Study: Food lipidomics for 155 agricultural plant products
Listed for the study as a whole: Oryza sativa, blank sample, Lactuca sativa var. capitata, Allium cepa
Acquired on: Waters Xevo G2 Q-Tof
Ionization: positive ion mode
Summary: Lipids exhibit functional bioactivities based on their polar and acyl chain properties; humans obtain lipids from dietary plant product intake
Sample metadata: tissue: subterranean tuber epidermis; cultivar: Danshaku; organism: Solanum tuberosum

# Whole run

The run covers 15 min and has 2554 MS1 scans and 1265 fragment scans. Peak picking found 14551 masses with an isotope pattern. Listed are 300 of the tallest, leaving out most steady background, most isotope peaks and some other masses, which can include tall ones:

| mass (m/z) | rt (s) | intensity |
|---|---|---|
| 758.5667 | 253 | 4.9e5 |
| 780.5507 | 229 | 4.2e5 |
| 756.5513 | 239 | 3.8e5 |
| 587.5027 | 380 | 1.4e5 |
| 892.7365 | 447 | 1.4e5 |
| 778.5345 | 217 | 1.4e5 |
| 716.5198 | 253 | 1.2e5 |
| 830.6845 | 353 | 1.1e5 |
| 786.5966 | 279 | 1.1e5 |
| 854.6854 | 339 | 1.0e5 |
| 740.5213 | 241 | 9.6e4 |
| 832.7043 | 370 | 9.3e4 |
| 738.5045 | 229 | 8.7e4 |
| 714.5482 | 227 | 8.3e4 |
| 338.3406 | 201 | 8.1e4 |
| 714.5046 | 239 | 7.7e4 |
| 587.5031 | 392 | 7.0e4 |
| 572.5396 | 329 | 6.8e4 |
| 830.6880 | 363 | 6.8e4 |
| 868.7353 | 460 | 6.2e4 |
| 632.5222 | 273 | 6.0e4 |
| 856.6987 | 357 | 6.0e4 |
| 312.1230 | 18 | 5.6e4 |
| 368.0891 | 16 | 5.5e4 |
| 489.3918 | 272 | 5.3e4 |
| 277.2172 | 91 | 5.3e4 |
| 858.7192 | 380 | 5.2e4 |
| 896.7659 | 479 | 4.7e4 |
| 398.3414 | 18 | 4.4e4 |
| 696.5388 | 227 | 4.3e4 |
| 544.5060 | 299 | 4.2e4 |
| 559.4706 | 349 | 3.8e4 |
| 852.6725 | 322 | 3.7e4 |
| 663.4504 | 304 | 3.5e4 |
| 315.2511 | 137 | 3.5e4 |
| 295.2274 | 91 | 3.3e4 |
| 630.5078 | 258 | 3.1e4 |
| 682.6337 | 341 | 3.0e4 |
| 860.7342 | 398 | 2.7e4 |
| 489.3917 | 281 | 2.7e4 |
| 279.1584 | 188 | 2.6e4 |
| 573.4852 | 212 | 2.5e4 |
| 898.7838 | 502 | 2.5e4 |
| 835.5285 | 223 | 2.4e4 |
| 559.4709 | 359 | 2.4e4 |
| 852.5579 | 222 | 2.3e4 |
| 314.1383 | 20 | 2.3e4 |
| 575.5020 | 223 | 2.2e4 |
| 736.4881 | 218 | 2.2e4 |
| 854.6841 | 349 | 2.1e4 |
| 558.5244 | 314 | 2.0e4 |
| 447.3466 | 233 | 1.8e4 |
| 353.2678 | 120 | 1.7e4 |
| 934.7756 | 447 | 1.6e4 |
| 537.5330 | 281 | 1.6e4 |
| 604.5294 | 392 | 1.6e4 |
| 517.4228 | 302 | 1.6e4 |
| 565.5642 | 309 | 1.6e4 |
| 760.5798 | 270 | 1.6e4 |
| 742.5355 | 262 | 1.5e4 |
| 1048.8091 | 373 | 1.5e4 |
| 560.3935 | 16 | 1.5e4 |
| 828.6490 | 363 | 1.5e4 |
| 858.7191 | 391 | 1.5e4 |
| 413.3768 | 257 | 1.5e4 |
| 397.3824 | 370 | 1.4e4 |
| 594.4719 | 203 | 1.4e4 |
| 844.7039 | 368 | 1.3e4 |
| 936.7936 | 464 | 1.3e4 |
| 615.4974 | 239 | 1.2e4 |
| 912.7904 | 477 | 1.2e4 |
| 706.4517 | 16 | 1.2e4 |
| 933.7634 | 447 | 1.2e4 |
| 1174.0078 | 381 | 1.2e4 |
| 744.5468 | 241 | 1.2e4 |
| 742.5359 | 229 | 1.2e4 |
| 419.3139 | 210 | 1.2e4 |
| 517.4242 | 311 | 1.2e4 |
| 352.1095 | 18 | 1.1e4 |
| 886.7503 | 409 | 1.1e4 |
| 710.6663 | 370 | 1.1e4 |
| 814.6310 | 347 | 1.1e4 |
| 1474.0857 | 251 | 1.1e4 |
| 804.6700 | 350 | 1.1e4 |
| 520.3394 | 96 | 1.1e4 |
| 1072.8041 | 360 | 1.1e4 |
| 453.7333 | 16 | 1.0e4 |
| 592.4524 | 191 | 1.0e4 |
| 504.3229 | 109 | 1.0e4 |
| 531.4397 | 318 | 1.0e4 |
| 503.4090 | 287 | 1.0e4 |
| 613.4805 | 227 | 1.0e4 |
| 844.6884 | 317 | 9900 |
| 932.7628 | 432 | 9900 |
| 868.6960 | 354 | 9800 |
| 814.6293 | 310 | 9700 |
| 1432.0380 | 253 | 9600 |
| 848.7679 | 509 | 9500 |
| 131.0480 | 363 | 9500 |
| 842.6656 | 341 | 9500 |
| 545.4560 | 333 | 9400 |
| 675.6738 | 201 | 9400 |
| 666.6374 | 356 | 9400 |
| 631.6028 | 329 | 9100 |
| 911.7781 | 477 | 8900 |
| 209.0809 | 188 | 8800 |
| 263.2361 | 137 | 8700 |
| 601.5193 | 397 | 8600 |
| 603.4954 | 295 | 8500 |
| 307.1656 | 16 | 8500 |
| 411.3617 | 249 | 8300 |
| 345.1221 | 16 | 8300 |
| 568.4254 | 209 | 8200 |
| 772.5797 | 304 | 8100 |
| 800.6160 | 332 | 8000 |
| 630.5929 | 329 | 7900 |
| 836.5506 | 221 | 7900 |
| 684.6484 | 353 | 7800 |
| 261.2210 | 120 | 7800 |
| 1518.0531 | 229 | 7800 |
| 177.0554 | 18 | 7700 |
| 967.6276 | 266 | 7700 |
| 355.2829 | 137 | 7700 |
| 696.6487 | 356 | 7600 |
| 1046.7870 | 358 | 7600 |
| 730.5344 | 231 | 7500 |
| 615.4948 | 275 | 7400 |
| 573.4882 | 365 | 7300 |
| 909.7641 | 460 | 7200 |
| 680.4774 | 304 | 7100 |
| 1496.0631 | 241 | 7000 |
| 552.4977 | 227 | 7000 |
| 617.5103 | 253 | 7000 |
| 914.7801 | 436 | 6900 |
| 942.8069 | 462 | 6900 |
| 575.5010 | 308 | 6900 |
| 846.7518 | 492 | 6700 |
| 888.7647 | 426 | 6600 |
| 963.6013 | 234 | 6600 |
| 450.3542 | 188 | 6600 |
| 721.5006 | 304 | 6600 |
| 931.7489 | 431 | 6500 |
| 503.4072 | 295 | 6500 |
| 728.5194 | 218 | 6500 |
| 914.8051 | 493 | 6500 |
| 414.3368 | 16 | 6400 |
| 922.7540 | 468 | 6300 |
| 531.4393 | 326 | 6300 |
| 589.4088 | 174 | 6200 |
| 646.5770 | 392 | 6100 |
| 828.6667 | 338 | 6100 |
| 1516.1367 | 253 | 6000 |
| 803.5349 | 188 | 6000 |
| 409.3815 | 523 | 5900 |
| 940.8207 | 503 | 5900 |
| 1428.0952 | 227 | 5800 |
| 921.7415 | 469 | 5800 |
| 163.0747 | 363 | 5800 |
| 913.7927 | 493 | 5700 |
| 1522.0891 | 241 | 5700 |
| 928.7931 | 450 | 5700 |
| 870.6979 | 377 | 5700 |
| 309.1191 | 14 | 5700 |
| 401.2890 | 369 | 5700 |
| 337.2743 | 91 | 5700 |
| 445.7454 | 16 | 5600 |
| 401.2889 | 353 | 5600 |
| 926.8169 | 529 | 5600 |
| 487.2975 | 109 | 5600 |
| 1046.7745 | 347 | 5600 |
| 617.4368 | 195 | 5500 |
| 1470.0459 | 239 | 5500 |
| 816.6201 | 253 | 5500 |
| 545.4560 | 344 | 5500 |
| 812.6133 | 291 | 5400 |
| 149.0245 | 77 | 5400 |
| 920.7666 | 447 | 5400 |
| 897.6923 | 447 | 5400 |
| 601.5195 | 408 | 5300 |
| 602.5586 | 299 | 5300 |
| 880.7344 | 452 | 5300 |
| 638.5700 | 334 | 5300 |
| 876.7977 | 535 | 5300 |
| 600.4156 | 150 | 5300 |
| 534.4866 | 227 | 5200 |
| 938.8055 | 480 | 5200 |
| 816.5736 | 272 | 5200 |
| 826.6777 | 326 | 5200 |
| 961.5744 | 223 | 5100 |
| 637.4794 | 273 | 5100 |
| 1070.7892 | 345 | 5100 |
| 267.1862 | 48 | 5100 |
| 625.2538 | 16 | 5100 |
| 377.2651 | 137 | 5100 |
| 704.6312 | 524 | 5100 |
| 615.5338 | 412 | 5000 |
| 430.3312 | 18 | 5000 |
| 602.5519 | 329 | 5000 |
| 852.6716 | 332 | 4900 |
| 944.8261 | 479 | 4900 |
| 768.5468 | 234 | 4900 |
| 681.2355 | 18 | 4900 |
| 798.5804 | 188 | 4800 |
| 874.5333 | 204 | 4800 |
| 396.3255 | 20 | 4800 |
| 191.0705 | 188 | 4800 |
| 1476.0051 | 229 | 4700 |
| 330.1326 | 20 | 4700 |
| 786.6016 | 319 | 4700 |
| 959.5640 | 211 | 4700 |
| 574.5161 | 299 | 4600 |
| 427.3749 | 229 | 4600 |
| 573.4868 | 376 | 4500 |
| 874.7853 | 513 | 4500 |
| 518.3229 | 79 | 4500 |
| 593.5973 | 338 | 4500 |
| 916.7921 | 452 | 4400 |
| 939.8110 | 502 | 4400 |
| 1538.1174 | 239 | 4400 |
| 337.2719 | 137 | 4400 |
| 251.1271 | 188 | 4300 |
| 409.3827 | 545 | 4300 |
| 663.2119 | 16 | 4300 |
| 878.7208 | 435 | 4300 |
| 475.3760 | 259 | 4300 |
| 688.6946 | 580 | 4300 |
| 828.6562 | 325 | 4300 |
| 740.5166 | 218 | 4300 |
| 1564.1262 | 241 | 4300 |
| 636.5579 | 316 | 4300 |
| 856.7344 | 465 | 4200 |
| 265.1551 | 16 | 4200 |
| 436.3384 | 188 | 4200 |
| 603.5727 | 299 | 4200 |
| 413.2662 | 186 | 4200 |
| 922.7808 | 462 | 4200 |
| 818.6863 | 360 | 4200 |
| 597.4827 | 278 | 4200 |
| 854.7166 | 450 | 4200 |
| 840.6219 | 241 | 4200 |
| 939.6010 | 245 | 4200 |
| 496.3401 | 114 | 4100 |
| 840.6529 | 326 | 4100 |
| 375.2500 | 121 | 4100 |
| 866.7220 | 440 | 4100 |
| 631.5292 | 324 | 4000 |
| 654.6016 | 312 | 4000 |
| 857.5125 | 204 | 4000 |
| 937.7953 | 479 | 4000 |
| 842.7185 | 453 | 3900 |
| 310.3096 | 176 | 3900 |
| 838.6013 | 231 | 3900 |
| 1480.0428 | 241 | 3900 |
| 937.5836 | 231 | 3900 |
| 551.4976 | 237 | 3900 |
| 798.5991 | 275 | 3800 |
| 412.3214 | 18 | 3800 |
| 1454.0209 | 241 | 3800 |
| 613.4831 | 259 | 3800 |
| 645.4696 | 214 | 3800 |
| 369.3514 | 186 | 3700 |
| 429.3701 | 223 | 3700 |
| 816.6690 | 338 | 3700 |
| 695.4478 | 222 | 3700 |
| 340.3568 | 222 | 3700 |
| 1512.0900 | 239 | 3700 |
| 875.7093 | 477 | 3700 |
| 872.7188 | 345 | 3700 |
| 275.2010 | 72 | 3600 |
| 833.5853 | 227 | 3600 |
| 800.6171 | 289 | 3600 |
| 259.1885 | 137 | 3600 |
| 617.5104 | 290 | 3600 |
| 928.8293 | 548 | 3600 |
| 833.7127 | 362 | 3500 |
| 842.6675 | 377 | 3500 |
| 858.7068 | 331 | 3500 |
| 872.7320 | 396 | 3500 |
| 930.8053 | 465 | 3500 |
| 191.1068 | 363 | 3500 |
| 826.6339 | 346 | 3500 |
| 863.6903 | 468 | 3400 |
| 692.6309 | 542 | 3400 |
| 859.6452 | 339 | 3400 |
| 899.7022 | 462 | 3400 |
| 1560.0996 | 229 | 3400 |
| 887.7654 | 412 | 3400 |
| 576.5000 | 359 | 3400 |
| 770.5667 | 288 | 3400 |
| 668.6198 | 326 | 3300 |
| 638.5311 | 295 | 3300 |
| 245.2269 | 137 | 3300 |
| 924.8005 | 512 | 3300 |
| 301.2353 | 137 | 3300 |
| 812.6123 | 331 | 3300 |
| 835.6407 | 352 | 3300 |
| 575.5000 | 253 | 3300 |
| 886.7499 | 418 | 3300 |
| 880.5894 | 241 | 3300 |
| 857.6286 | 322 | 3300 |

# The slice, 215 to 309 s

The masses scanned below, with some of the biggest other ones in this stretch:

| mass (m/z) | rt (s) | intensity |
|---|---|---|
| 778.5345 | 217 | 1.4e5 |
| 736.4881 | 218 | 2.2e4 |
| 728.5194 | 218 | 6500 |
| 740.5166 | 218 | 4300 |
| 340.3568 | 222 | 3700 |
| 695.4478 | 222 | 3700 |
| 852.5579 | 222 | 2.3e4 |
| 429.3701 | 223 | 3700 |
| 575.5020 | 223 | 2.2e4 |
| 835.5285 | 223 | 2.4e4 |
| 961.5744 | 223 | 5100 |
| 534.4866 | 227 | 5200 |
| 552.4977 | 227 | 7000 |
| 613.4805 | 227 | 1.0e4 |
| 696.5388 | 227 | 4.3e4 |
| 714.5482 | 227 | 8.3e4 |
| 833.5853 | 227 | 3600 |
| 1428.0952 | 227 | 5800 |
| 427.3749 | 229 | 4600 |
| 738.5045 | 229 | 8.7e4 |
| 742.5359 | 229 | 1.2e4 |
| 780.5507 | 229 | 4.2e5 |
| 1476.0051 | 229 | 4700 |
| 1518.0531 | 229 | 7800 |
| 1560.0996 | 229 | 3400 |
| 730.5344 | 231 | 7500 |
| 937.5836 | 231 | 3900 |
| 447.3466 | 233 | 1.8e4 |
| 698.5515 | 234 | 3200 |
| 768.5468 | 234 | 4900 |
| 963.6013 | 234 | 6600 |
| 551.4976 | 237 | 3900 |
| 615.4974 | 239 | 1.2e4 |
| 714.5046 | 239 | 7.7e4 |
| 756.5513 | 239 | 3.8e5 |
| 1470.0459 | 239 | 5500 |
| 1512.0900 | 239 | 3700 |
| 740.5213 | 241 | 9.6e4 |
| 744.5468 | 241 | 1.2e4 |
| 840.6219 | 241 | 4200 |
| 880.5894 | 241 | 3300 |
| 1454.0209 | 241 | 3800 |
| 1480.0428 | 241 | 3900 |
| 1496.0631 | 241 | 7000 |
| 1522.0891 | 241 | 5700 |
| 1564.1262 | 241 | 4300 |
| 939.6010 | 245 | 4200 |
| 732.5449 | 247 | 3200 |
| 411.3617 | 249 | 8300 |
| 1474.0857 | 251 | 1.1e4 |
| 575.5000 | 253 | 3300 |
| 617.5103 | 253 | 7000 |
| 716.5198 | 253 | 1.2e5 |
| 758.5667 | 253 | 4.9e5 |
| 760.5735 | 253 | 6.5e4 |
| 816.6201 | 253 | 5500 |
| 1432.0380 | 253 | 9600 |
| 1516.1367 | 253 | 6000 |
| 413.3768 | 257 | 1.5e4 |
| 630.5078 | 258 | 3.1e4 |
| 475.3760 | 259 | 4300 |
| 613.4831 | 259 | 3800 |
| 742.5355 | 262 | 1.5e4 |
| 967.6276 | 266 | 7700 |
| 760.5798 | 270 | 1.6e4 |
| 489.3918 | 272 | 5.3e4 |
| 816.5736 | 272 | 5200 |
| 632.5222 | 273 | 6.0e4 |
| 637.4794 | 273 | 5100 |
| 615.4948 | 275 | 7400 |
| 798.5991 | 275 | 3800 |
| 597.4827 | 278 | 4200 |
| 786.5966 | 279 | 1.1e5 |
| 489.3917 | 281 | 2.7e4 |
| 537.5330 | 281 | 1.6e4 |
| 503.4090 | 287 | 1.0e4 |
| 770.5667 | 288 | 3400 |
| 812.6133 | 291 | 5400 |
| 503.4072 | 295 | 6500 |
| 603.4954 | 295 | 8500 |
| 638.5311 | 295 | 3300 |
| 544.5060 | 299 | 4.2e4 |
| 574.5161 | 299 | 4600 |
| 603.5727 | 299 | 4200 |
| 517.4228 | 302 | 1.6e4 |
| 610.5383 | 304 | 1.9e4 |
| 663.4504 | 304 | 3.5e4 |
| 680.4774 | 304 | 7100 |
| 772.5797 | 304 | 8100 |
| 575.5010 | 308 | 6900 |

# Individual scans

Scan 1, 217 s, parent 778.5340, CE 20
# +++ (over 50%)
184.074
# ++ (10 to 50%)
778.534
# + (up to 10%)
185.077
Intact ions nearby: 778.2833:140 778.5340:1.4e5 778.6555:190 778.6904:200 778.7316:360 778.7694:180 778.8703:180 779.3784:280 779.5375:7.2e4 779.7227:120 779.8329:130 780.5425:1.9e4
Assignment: Ion C44H77NO8P+, likely [M+H]+ of C44H76NO8P; structure open.
Peak assignments:
- 184.074: C5H15NO4P+
- 778.534: C44H77NO8P+ (precursor)

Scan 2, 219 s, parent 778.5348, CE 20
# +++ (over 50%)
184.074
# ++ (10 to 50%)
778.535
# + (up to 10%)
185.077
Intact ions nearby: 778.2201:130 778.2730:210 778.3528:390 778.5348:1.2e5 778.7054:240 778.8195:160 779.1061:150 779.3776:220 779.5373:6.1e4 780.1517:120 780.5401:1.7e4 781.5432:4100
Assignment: Ion C44H77NO8P+, likely [M+H]+ of C44H76NO8P; structure open. Class: Glycerophospholipids.

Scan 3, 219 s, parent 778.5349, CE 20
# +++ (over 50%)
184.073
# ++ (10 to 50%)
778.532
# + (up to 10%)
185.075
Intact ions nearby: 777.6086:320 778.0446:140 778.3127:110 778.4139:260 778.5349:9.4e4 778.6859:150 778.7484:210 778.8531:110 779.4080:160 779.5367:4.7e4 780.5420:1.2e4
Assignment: Ion C44H77NO8P+, likely [M+H]+ of C44H76NO8P; structure open. Class: Glycerophospholipids.
Peak assignments:
- 184.073: C5H15NO4P+
- 778.532: C44H77NO8P+ (precursor)

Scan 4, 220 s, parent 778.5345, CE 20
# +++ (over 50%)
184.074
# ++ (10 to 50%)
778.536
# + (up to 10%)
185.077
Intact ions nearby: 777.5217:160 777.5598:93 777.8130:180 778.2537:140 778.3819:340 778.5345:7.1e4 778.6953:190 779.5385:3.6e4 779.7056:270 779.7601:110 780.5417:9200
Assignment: Ion C44H77NO8P+, likely [M+H]+ of C44H76NO8P; structure open. Class: Glycerophospholipids.

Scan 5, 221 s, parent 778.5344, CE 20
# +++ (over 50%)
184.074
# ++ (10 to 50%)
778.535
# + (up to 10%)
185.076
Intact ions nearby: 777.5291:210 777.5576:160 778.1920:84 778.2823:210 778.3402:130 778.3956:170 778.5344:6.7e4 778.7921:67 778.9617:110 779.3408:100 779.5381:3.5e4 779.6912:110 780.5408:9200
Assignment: Ion C44H77NO8P+, likely [M+H]+ of C44H76NO8P; structure open.

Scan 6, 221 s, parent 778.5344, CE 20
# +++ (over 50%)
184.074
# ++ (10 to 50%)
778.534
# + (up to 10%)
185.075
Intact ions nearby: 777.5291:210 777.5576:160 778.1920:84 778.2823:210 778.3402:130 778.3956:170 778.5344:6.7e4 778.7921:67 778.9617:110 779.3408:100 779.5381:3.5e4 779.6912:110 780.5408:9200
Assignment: Ion C44H77NO8P+, likely [M+H]+ of C44H76NO8P; structure open. Class: Glycerophospholipids.

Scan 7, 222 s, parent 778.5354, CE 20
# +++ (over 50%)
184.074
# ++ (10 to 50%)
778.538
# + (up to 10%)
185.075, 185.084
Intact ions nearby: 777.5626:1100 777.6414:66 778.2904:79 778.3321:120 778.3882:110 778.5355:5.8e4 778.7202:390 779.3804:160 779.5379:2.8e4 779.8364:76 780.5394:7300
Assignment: Ion C44H77NO8P+, likely [M+H]+ of C44H76NO8P; structure open. Class: Glycerophospholipids.

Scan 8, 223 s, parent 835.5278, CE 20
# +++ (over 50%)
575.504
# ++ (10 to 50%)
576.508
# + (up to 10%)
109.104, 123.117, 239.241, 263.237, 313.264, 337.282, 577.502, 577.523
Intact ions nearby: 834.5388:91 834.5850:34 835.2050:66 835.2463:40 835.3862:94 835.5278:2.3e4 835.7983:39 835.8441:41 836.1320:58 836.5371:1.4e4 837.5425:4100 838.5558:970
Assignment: Tentatively the lipid PI 34:2 (C43H79O13P, [M+H]+).
Peak assignments:
- 575.504: C37H67O4+

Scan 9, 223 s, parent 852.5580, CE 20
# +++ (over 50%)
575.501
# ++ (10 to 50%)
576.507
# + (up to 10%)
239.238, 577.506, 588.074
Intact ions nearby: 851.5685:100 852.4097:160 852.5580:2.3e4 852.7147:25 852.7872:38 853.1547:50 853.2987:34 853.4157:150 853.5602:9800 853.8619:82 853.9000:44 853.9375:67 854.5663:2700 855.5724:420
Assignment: Tentative composition C43H83NO13P+.

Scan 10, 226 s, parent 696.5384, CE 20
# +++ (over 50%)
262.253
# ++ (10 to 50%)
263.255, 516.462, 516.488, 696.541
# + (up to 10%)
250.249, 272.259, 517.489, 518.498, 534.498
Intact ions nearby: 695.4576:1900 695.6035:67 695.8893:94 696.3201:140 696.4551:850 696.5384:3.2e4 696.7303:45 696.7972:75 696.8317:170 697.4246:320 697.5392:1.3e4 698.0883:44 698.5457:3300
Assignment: The ion is C40H74NO8+. Class: Sphingolipids.
Peak assignments:
- 262.253: C18H32N+
- 272.259: C16H34NO2+
- 516.462: C30H62NO5+
- 518.498: C34H64NO2+
- 534.498: C38H64N+
- 696.541: C40H74NO8+ (precursor)

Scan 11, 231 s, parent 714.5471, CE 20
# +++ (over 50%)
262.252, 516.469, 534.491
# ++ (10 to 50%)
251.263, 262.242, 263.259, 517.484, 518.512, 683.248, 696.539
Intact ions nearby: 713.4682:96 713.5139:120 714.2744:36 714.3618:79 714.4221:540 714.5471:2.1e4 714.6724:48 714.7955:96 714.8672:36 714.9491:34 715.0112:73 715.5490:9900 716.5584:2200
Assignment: Likely the lipid HexCer 34:2;O3 (C40H75NO9, [M+H]+).
Peak assignments:
- 262.252: C18H32N+
- 517.484: C31H65O5+
- 534.491: C34H64NO3+
- 696.539: C40H74NO8+ (loss of H2O)

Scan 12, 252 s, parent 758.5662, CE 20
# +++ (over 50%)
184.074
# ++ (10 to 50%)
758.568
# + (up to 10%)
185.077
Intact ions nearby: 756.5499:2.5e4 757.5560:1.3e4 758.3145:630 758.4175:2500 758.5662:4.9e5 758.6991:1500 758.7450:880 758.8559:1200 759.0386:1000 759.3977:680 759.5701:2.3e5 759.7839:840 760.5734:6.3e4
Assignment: Tentatively the lipid PC 34:2 (C42H80NO8P, [M+H]+).

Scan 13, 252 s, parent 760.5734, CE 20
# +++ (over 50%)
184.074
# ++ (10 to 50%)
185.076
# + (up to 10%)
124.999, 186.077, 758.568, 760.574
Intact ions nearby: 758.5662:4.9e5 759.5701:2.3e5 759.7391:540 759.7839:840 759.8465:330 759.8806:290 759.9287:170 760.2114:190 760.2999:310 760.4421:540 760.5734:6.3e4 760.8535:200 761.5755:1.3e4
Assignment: Tentatively the lipid PC 34:2 (C42H80NO8P, [M+H]+). The selected precursor is its M+2 isotope peak.

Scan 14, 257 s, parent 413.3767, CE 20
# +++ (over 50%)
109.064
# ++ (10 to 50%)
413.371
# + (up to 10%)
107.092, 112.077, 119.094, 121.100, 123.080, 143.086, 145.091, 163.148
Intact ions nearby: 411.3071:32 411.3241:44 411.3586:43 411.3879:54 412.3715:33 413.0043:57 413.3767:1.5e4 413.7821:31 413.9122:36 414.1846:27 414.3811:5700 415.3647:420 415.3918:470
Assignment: Tentatively alpha-Tocopherol, Cc1c(C)c2c(c(C)c1O)CCC(C)(CCCC(C)CCCC(C)CCCC(C)C)O2 or a related isomer (C29H50O2, [M+H-H2O]+). This spectrum alone may not be enough to confirm it.
Peak assignments:
- 109.064: C7H9O+
- 121.100: C9H13+
- 123.080: C8H11O+
- 143.086: C11H11+
- 163.148: C12H19+

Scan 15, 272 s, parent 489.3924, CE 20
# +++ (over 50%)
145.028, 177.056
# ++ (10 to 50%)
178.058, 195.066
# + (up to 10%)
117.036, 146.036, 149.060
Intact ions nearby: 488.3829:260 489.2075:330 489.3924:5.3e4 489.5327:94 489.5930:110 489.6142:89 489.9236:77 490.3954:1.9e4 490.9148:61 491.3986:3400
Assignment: The ion is C31H53O4+.
Peak assignments:
- 145.028: C9H5O2+
- 177.056: C10H9O3+
- 195.066: C10H11O4+

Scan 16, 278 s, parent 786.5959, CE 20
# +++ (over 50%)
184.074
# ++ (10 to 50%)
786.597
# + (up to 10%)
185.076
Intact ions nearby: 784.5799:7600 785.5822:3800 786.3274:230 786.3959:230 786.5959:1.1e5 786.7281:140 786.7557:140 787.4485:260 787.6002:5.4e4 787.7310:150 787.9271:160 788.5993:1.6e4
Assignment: Tentative composition C44H85NO8P+. Class: Glycerophospholipids.

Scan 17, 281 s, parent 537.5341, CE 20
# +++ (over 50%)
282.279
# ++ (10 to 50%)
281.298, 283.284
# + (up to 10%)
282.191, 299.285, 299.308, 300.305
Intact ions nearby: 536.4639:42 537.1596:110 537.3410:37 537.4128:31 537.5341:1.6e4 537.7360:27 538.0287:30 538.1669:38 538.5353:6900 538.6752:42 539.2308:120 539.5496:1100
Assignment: Tentatively N-[2-(hexadecanoylamino)ethyl]hexadecanamide, CCCCCCCCCCCCCCCC(=O)NCCNC(=O)CCCCCCCCCCCCCCC or a related isomer (C34H68N2O2, [M+H]+). Class: Fatty Acyls.
Peak assignments:
- 281.298: C18H37N2+
- 282.279: C18H36NO+
- 299.308: C18H39N2O+

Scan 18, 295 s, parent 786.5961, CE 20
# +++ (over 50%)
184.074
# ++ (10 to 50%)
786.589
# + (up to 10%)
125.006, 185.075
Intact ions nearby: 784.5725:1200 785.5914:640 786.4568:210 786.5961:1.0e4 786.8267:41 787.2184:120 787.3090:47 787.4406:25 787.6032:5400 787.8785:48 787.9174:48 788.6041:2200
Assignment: The ion is C44H85NO8P+. Class: Glycerophospholipids.

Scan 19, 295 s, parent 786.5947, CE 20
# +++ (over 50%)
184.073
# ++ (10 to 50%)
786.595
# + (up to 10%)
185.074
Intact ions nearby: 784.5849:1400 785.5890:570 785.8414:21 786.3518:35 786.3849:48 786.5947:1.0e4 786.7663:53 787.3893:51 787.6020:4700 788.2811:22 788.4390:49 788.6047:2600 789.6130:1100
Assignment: The ion is C44H85NO8P+. Class: Glycerophospholipids.
Peak assignments:
- 184.073: C5H15NO4P+
- 786.595: C44H85NO8P+ (precursor)

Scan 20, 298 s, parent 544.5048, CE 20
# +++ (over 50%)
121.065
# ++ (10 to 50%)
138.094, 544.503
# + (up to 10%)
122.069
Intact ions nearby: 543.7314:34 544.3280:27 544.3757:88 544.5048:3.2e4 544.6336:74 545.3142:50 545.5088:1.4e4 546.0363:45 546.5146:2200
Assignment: The ion is C36H66NO2+. Class: Phenols.
Peak assignments:
- 121.065: C8H9O+
- 544.503: C36H66NO2+ (precursor)

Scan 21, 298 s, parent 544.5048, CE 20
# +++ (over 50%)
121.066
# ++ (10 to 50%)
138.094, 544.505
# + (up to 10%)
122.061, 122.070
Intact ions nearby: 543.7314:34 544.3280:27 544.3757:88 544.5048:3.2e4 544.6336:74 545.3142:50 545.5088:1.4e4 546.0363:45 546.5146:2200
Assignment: The ion is C36H66NO2+. Class: Phenols.
Peak assignments:
- 121.066: C8H9O+
- 544.505: C36H66NO2+ (precursor)

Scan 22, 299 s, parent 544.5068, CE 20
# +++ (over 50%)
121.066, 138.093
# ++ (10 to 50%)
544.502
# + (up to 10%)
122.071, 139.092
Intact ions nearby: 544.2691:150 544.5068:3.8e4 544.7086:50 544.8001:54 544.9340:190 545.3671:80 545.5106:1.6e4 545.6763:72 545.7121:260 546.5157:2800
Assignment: Tentatively N-[2-(4-hydroxyphenyl)ethyl]octacosanamide, CCCCCCCCCCCCCCCCCCCCCCCCCCCC(=O)NCCc1ccc(O)cc1 or a related isomer (C36H65NO2, [M+H]+). Class: Phenols.
Peak assignments:
- 121.066: C8H9O+
- 138.093: C8H12NO+

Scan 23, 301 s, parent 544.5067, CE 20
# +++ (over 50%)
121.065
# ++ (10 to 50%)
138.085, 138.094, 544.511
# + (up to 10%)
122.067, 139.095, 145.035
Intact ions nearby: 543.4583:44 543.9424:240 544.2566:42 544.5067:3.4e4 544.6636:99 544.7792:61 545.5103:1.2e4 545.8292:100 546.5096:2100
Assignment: The ion is C36H66NO2+. Class: Phenols.
Peak assignments:
- 121.065: C8H9O+
- 544.511: C36H66NO2+ (precursor)

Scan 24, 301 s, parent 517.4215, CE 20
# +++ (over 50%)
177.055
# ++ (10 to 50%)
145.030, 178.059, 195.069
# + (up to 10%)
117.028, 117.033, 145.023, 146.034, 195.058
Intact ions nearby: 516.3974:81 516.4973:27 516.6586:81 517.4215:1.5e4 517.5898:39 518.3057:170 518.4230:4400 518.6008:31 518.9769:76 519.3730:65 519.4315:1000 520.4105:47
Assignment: The ion is C33H57O4+. Class: Cinnamic acids and derivatives.
Peak assignments:
- 117.033: C8H5O+
- 145.030: C9H5O2+
- 177.055: C10H9O3+

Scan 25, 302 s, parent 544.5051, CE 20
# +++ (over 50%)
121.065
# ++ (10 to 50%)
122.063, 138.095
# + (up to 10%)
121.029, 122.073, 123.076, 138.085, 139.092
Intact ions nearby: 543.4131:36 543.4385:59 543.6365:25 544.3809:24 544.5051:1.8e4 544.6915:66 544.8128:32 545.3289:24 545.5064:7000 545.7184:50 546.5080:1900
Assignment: The ion is C36H66NO2+. Class: Phenols.
Peak assignments:
- 121.029: C7H5O2+
- 121.065: C8H9O+

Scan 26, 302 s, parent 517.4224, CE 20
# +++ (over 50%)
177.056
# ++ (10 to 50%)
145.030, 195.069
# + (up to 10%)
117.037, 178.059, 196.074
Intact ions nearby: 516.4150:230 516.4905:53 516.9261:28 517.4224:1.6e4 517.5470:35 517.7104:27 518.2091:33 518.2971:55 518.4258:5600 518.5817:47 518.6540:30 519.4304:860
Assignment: The ion is C33H57O4+. Class: Cinnamic acids and derivatives.
Peak assignments:
- 177.056: C10H9O3+

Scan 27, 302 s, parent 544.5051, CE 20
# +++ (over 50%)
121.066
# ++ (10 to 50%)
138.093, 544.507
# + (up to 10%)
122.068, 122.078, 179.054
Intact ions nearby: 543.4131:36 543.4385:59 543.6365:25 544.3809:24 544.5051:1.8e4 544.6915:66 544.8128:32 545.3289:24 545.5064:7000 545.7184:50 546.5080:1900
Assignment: Tentatively N-[2-(4-hydroxyphenyl)ethyl]octacosanamide, CCCCCCCCCCCCCCCCCCCCCCCCCCCC(=O)NCCc1ccc(O)cc1 or a related isomer (C36H65NO2, [M+H]+).
Peak assignments:
- 121.066: C8H9O+
- 138.093: C8H12NO+
- 544.507: C36H66NO2+ (precursor)

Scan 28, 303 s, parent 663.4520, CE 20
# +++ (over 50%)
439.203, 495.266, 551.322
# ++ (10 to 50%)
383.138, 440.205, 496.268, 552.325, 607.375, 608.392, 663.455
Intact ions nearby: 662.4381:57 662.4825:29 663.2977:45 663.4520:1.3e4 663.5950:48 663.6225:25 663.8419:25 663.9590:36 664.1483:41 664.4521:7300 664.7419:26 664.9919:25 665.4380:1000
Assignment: [M+H]+ of C42H63O4P, probably Tris(2,4-di-tert-butylphenyl)phosphate, CC(C)(C)c1ccc(OP(=O)(Oc2ccc(C(C)(C)C)cc2C(C)(C)C)Oc2ccc(C(C)(C)C)cc2C(C)(C)C)c(C(C)(C)C)c1. Class: Organic phosphoric acids and derivatives.
Ranked candidates for C42H63O4P [M+H]+:
- Tris(2,4-di-tert-butylphenyl)phosphate, CC(C)(C)c1ccc(OP(=O)(Oc2ccc(C(C)(C)C)cc2C(C)(C)C)Oc2ccc(C(C)(C)C)cc2C(C)(C)C)c(C(C)(C)C)c1 (81%)
- other (19%)
Peak assignments:
- 383.138: C22H24O4P+
- 439.203: C26H32O4P+
- 495.266: C30H40O4P+
- 551.322: C34H48O4P+
- 663.455: C42H64O4P+ (precursor)

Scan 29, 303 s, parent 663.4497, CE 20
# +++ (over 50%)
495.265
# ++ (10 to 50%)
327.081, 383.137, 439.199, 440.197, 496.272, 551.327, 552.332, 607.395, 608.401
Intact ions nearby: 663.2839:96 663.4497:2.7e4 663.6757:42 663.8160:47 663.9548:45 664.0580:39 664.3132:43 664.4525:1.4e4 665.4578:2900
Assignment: Putatively Tris(2,4-di-tert-butylphenyl)phosphate (C42H63O4P, [M+H]+): CC(C)(C)c1ccc(OP(=O)(Oc2ccc(C(C)(C)C)cc2C(C)(C)C)Oc2ccc(C(C)(C)C)cc2C(C)(C)C)c(C(C)(C)C)c1.
Peak assignments:
- 383.137: C22H24O4P+
- 439.199: C26H32O4P+
- 495.265: C30H40O4P+
- 551.327: C34H48O4P+
- 607.395: C38H56O4P+ (loss of C4H8)

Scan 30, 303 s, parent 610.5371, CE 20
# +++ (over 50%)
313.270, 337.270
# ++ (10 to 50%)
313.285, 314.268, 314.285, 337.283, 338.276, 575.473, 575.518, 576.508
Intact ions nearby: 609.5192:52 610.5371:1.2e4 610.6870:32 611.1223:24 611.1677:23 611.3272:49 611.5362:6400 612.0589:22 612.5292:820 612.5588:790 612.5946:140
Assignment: Tentative composition C37H72NO5+. Some main peaks are unassigned, so the spectrum may be mixed.

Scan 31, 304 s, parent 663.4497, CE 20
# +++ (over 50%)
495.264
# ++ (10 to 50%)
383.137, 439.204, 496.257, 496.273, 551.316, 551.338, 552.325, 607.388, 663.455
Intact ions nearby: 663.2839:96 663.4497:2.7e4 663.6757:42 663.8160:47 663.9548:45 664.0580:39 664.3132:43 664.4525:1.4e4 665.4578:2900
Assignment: [M+H]+ of C42H63O4P, probably Tris(2,4-di-tert-butylphenyl)phosphate, CC(C)(C)c1ccc(OP(=O)(Oc2ccc(C(C)(C)C)cc2C(C)(C)C)Oc2ccc(C(C)(C)C)cc2C(C)(C)C)c(C(C)(C)C)c1. Class: Organic phosphoric acids and derivatives.
Ranked candidates for C42H63O4P [M+H]+:
- Tris(2,4-di-tert-butylphenyl)phosphate, CC(C)(C)c1ccc(OP(=O)(Oc2ccc(C(C)(C)C)cc2C(C)(C)C)Oc2ccc(C(C)(C)C)cc2C(C)(C)C)c(C(C)(C)C)c1 (77%)
- other (23%)
Peak assignments:
- 383.137: C22H24O4P+
- 439.204: C26H32O4P+
- 495.264: C30H40O4P+
- 607.388: C38H56O4P+ (loss of C4H8)
- 663.455: C42H64O4P+ (precursor)

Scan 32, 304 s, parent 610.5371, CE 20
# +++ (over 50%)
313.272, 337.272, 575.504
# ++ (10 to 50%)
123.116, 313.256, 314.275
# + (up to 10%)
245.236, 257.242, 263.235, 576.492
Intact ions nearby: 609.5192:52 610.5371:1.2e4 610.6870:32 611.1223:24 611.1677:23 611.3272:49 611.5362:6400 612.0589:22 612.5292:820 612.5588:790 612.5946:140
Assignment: [M+NH4]+ of DG 16:0_18:2, C37H68O5 (rule-based lipid annotation). Double-bond positions are not determined.
Peak assignments:
- 123.116: C9H15+
- 263.235: C18H31O+
- 313.272: C19H37O3+
- 337.272: C21H37O3+
- 575.504: C37H67O4+ (loss of H2O + NH3)

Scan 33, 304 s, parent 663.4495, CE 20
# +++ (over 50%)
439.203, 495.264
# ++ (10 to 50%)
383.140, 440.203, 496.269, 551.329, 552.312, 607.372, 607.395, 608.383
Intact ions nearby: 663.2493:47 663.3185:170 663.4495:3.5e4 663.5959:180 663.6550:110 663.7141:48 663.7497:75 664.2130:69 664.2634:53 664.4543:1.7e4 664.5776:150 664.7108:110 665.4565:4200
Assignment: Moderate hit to Tris(2,4-di-tert-butylphenyl)phosphate, C(C)(C)(C)c1ccc(OP(=O)(Oc2ccc(C(C)(C)C)cc2C(C)(C)C)Oc2ccc(C(C)(C)C)cc2C(C)(C)C)c(C(C)(C)C)c1; C42H63O4P as [M+H]+. The formula is firmer than the structure. (Organic acids and derivatives > Organic phosphoric acids and derivatives).
Peak assignments:
- 383.140: C22H24O4P+
- 439.203: C26H32O4P+
- 495.264: C30H40O4P+
- 551.329: C34H48O4P+
- 607.395: C38H56O4P+ (loss of C4H8)

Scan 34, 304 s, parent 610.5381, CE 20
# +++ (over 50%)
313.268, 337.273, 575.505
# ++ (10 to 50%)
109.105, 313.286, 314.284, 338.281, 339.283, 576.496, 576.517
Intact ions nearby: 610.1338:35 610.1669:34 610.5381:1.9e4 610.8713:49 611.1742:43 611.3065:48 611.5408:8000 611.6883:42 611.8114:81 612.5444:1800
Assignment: The ion is C37H72NO5+. Class: Glycerolipids. A better scan would help confirm this.
Peak assignments:
- 313.286: C23H37+
- 314.284: C22H36N+
- 337.273: C21H37O3+
- 575.505: C37H67O4+ (loss of H2O + NH3)
- 576.496: C36H66NO4+

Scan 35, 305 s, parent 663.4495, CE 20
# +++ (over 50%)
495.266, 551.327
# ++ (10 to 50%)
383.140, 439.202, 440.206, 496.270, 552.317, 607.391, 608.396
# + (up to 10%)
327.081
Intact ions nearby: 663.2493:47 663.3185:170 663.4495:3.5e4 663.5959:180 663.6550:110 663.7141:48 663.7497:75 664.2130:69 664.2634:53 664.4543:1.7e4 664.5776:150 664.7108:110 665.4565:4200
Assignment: Neutral formula C42H63O4P ([M+H]+); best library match Tris(2,4-di-tert-butylphenyl)phosphate, SMILES CC(C)(C)c1ccc(OP(=O)(Oc2ccc(C(C)(C)C)cc2C(C)(C)C)Oc2ccc(C(C)(C)C)cc2C(C)(C)C)c(C(C)(C)C)c1. (Organic phosphoric acids and derivatives).
Peak assignments:
- 383.140: C22H24O4P+
- 439.202: C26H32O4P+
- 495.266: C30H40O4P+
- 551.327: C34H48O4P+
- 607.391: C38H56O4P+ (loss of C4H8)

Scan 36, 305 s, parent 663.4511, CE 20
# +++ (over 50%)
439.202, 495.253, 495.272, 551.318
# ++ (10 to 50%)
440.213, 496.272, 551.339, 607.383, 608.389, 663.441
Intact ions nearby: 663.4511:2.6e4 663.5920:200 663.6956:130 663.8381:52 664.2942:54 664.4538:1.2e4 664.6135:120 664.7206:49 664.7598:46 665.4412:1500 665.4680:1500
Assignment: The ion is C42H64O4P+. A better scan would help confirm this. Some main peaks are unassigned, so the spectrum may be mixed.

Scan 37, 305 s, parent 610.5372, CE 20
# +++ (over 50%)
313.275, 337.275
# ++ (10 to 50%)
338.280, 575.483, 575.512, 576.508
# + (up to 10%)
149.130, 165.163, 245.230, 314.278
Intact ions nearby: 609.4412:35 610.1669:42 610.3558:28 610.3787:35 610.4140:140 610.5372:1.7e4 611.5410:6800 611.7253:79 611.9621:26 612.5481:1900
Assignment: Ion C37H72NO5+, likely [M+NH4]+ of C37H68O5; structure open. Class: Glycerolipids.
Peak assignments:
- 165.163: C12H21+
- 313.275: C19H37O3+
- 337.275: C21H37O3+

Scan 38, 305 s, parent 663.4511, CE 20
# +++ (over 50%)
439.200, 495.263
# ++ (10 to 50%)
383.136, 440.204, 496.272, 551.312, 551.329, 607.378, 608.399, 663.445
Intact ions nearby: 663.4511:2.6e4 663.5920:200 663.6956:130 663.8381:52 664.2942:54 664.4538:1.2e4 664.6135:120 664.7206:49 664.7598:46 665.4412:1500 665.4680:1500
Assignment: Level 3: C42H63O4P | [M+H]+ | Tris(2,4-di-tert-butylphenyl)phosphate or isomer | CC(C)(C)c1ccc(OP(=O)(Oc2ccc(C(C)(C)C)cc2C(C)(C)C)Oc2ccc(C(C)(C)C)cc2C(C)(C)C)c(C(C)(C)C)c1.
Peak assignments:
- 439.200: C26H32O4P+
- 495.263: C30H40O4P+
- 551.329: C34H48O4P+

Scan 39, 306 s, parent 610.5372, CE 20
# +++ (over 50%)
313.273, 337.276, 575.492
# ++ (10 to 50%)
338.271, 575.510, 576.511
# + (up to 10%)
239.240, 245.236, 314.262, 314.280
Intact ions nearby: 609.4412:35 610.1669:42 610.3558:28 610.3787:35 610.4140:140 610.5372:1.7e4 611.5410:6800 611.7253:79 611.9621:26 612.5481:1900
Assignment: The ion is C37H72NO5+. Class: Glycerolipids.
Peak assignments:
- 239.240: C16H31O+
- 313.273: C19H37O3+
- 337.276: C21H37O3+
- 338.271: C20H36NO3+
- 575.510: C37H67O4+ (loss of H2O + NH3)

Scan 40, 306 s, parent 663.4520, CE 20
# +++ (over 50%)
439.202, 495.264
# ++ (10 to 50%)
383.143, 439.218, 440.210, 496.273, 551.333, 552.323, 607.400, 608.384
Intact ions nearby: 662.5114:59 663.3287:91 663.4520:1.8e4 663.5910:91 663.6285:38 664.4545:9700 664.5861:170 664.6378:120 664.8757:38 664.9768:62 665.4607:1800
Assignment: Level 3: C42H63O4P | [M+H]+ | Tris(2,4-di-tert-butylphenyl)phosphate or isomer | CC(C)(C)c1ccc(OP(=O)(Oc2ccc(C(C)(C)C)cc2C(C)(C)C)Oc2ccc(C(C)(C)C)cc2C(C)(C)C)c(C(C)(C)C)c1. Compound class: Organic acids and derivatives / Organic phosphoric acids and derivatives.
Peak assignments:
- 383.143: C22H24O4P+
- 439.202: C26H32O4P+
- 495.264: C30H40O4P+
- 551.333: C34H48O4P+

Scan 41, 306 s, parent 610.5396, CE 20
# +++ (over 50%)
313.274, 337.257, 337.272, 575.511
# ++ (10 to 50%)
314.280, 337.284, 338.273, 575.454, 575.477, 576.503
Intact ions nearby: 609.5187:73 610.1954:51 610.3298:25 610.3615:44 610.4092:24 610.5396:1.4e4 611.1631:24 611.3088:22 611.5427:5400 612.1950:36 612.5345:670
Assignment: The ion is C37H72NO5+.

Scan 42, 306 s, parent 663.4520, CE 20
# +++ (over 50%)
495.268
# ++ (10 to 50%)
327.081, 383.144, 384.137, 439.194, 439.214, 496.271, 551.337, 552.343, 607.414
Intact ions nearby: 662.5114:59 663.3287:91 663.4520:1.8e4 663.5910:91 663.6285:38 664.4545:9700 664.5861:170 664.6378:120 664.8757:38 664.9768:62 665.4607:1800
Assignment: Tentative composition C42H64O4P+.

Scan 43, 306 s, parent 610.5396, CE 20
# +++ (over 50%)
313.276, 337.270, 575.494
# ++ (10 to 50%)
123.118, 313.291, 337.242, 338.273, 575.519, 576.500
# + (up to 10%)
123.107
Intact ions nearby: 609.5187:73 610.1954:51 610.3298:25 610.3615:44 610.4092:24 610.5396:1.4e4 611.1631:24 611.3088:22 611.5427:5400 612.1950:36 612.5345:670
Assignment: The ion is C37H72NO5+. Class: Glycerolipids.
Peak assignments:
- 123.118: C9H15+
- 313.276: C19H37O3+
- 313.291: C23H37+
- 337.270: C21H37O3+

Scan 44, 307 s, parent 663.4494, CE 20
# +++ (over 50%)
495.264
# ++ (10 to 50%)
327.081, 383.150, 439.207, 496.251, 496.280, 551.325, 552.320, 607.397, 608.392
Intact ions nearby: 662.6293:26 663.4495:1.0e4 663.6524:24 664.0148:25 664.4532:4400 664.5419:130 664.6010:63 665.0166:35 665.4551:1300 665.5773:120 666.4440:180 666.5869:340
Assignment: Tentatively Tris(2,4-di-tert-butylphenyl)phosphate, CC(C)(C)c1ccc(OP(=O)(Oc2ccc(C(C)(C)C)cc2C(C)(C)C)Oc2ccc(C(C)(C)C)cc2C(C)(C)C)c(C(C)(C)C)c1 or a related isomer (C42H63O4P, [M+H]+).
Ranked candidates for C42H63O4P [M+H]+:
- Tris(2,4-di-tert-butylphenyl)phosphate, CC(C)(C)c1ccc(OP(=O)(Oc2ccc(C(C)(C)C)cc2C(C)(C)C)Oc2ccc(C(C)(C)C)cc2C(C)(C)C)c(C(C)(C)C)c1 (18%)
- tris(3,5-ditert-butylphenyl) phosphate, CC(C)(C)c1cc(OP(=O)(Oc2cc(C(C)(C)C)cc(C(C)(C)C)c2)Oc2cc(C(C)(C)C)cc(C(C)(C)C)c2)cc(C(C)(C)C)c1 (4%)
- other (78%)
Peak assignments:
- 439.207: C26H32O4P+
- 495.264: C30H40O4P+
- 551.325: C34H48O4P+
- 607.397: C38H56O4P+ (loss of C4H8)

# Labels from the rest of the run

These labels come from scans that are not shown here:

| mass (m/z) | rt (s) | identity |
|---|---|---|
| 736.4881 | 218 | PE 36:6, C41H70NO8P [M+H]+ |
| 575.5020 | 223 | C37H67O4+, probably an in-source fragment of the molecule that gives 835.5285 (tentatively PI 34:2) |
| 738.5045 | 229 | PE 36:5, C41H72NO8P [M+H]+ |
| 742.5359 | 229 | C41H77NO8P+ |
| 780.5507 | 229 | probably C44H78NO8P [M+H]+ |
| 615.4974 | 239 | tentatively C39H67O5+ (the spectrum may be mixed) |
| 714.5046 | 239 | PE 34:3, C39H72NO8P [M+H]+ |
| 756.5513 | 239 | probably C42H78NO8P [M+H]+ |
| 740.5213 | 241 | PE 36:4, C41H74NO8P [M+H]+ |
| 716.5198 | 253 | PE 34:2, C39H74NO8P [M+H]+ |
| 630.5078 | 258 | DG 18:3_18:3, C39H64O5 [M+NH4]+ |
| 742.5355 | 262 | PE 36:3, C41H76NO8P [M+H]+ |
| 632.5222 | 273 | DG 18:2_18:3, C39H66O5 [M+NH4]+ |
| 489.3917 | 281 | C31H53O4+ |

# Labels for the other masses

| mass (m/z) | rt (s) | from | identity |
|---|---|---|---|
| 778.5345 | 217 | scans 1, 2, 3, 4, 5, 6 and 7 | probably C44H76NO8P [M+H]+ |
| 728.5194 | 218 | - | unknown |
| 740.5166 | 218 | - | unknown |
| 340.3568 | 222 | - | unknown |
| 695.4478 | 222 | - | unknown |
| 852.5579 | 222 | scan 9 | tentatively C43H83NO13P+ |
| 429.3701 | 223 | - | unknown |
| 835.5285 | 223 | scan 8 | tentatively PI 34:2, C43H79O13P [M+H]+ |
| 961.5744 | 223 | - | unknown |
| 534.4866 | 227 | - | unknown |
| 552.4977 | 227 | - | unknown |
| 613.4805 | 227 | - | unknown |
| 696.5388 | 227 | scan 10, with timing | probably [M+H-H2O]+ of the molecule that gives 714.5482 (likely HexCer 34:2;O3) |
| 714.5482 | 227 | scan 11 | likely HexCer 34:2;O3, C40H75NO9 [M+H]+ |
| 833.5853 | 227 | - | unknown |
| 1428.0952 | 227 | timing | probably [2M+H]+ of the molecule that gives 714.5482 (likely HexCer 34:2;O3) |
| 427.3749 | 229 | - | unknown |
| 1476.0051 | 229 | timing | probably [2M+H]+ of the molecule that gives 738.5045 (PE 36:5) |
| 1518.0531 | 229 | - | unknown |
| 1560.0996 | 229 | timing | probably [2M+H]+ of the molecule that gives 780.5507 (C44H78NO8P) |
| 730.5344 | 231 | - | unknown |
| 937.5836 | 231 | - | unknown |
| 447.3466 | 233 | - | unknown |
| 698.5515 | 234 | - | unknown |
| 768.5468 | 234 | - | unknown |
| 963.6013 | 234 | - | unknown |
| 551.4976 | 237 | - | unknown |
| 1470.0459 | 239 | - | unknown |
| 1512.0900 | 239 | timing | probably [2M+H]+ of the molecule that gives 756.5513 (C42H78NO8P) |
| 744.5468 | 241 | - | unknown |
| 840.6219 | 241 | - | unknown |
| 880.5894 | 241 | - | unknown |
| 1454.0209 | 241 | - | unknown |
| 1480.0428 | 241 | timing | probably [2M+H]+ of the molecule that gives 740.5213 (PE 36:4) |
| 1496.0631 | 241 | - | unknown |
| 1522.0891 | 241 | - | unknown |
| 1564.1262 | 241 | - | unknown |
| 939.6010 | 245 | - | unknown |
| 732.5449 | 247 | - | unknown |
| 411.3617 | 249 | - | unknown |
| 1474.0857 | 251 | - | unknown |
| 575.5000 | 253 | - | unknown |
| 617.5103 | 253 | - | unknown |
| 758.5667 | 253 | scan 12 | tentatively PC 34:2, C42H80NO8P [M+H]+ |
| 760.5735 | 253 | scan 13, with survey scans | probably an isotope peak of 758.5667 |
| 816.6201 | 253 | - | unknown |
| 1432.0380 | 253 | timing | probably [2M+H]+ of the molecule that gives 716.5198 (PE 34:2) |
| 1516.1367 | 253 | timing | probably [2M+H]+ of the molecule that gives 758.5667 (tentatively PC 34:2) |
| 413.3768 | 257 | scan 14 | tentatively alpha-Tocopherol or an isomer, C29H50O2 [M+H-H2O]+ |
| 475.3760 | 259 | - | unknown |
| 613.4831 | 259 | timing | probably [M+H]+ of the molecule that gives 630.5078 (DG 18:3_18:3) |
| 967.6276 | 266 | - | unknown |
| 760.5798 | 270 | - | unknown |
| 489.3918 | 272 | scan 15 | C31H53O4+ |
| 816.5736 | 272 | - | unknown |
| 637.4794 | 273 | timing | probably [M+Na]+ of the molecule that gives 632.5222 (DG 18:2_18:3) |
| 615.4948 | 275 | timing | probably [M+H]+ of the molecule that gives 632.5222 (DG 18:2_18:3) |
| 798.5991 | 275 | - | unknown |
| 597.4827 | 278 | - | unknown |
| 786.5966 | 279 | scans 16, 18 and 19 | tentatively C44H85NO8P+ |
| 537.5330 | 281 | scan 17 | tentatively N-[2-(hexadecanoylamino)ethyl]hexadecanamide or an isomer, C34H68N2O2 [M+H]+, usually a lab contaminant |
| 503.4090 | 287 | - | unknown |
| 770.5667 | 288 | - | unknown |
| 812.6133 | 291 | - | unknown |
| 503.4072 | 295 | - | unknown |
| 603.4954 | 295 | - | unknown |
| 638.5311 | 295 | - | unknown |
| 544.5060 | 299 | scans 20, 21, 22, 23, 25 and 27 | tentatively N-[2-(4-hydroxyphenyl)ethyl]octacosanamide or an isomer, C36H65NO2 [M+H]+ |
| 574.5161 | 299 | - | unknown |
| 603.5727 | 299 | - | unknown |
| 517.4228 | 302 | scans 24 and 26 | C33H57O4+ |
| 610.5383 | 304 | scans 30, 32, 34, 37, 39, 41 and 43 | DG 16:0_18:2, C37H68O5 [M+NH4]+ |
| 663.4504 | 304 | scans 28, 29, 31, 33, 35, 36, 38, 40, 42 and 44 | likely Tris(2,4-di-tert-butylphenyl)phosphate, C42H63O4P [M+H]+, usually a lab contaminant |
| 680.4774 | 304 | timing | probably [M+NH4]+ of the molecule that gives 663.4504 (likely Tris(2,4-di-tert-butylphenyl)phosphate), usually a lab contaminant |
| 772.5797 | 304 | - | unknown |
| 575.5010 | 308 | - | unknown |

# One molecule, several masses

- At 223 s, 2 masses probably come from one molecule, tentatively PI 34:2 (C43H79O13P): 835.5285 [M+H]+ and 575.5020 fragment.
- At 227 s, 3 masses probably come from one molecule, likely HexCer 34:2;O3 (C40H75NO9): 714.5482 [M+H]+, 696.5388 [M+H-H2O]+ and 1428.0952 [2M+H]+.
- At 229 s, 2 masses probably come from one molecule, PE 36:5 (C41H72NO8P): 738.5045 [M+H]+ and 1476.0051 [2M+H]+.
- At 229 s, 2 masses probably come from one molecule, C44H78NO8P: 780.5507 [M+H]+ and 1560.0996 [2M+H]+.
- At 239 s, 2 masses probably come from one molecule, C42H78NO8P: 756.5513 [M+H]+ and 1512.0900 [2M+H]+.
- At 241 s, 2 masses probably come from one molecule, PE 36:4 (C41H74NO8P): 740.5213 [M+H]+ and 1480.0428 [2M+H]+.
- At 253 s, 2 masses probably come from one molecule, PE 34:2 (C39H74NO8P): 716.5198 [M+H]+ and 1432.0380 [2M+H]+.
- At 253 s, 2 masses probably come from one molecule, tentatively PC 34:2 (C42H80NO8P): 758.5667 [M+H]+ and 1516.1367 [2M+H]+.
- At 258 s, 2 masses probably come from one molecule, DG 18:3_18:3 (C39H64O5): 630.5078 [M+NH4]+ and 613.4831 [M+H]+.
- At 273 s, 3 masses probably come from one molecule, DG 18:2_18:3 (C39H66O5): 632.5222 [M+NH4]+, 615.4948 [M+H]+ and 637.4794 [M+Na]+.
- At 304 s, 2 masses probably come from one molecule, likely Tris(2,4-di-tert-butylphenyl)phosphate (C42H63O4P), usually a lab contaminant: 663.4504 [M+H]+ and 680.4774 [M+NH4]+.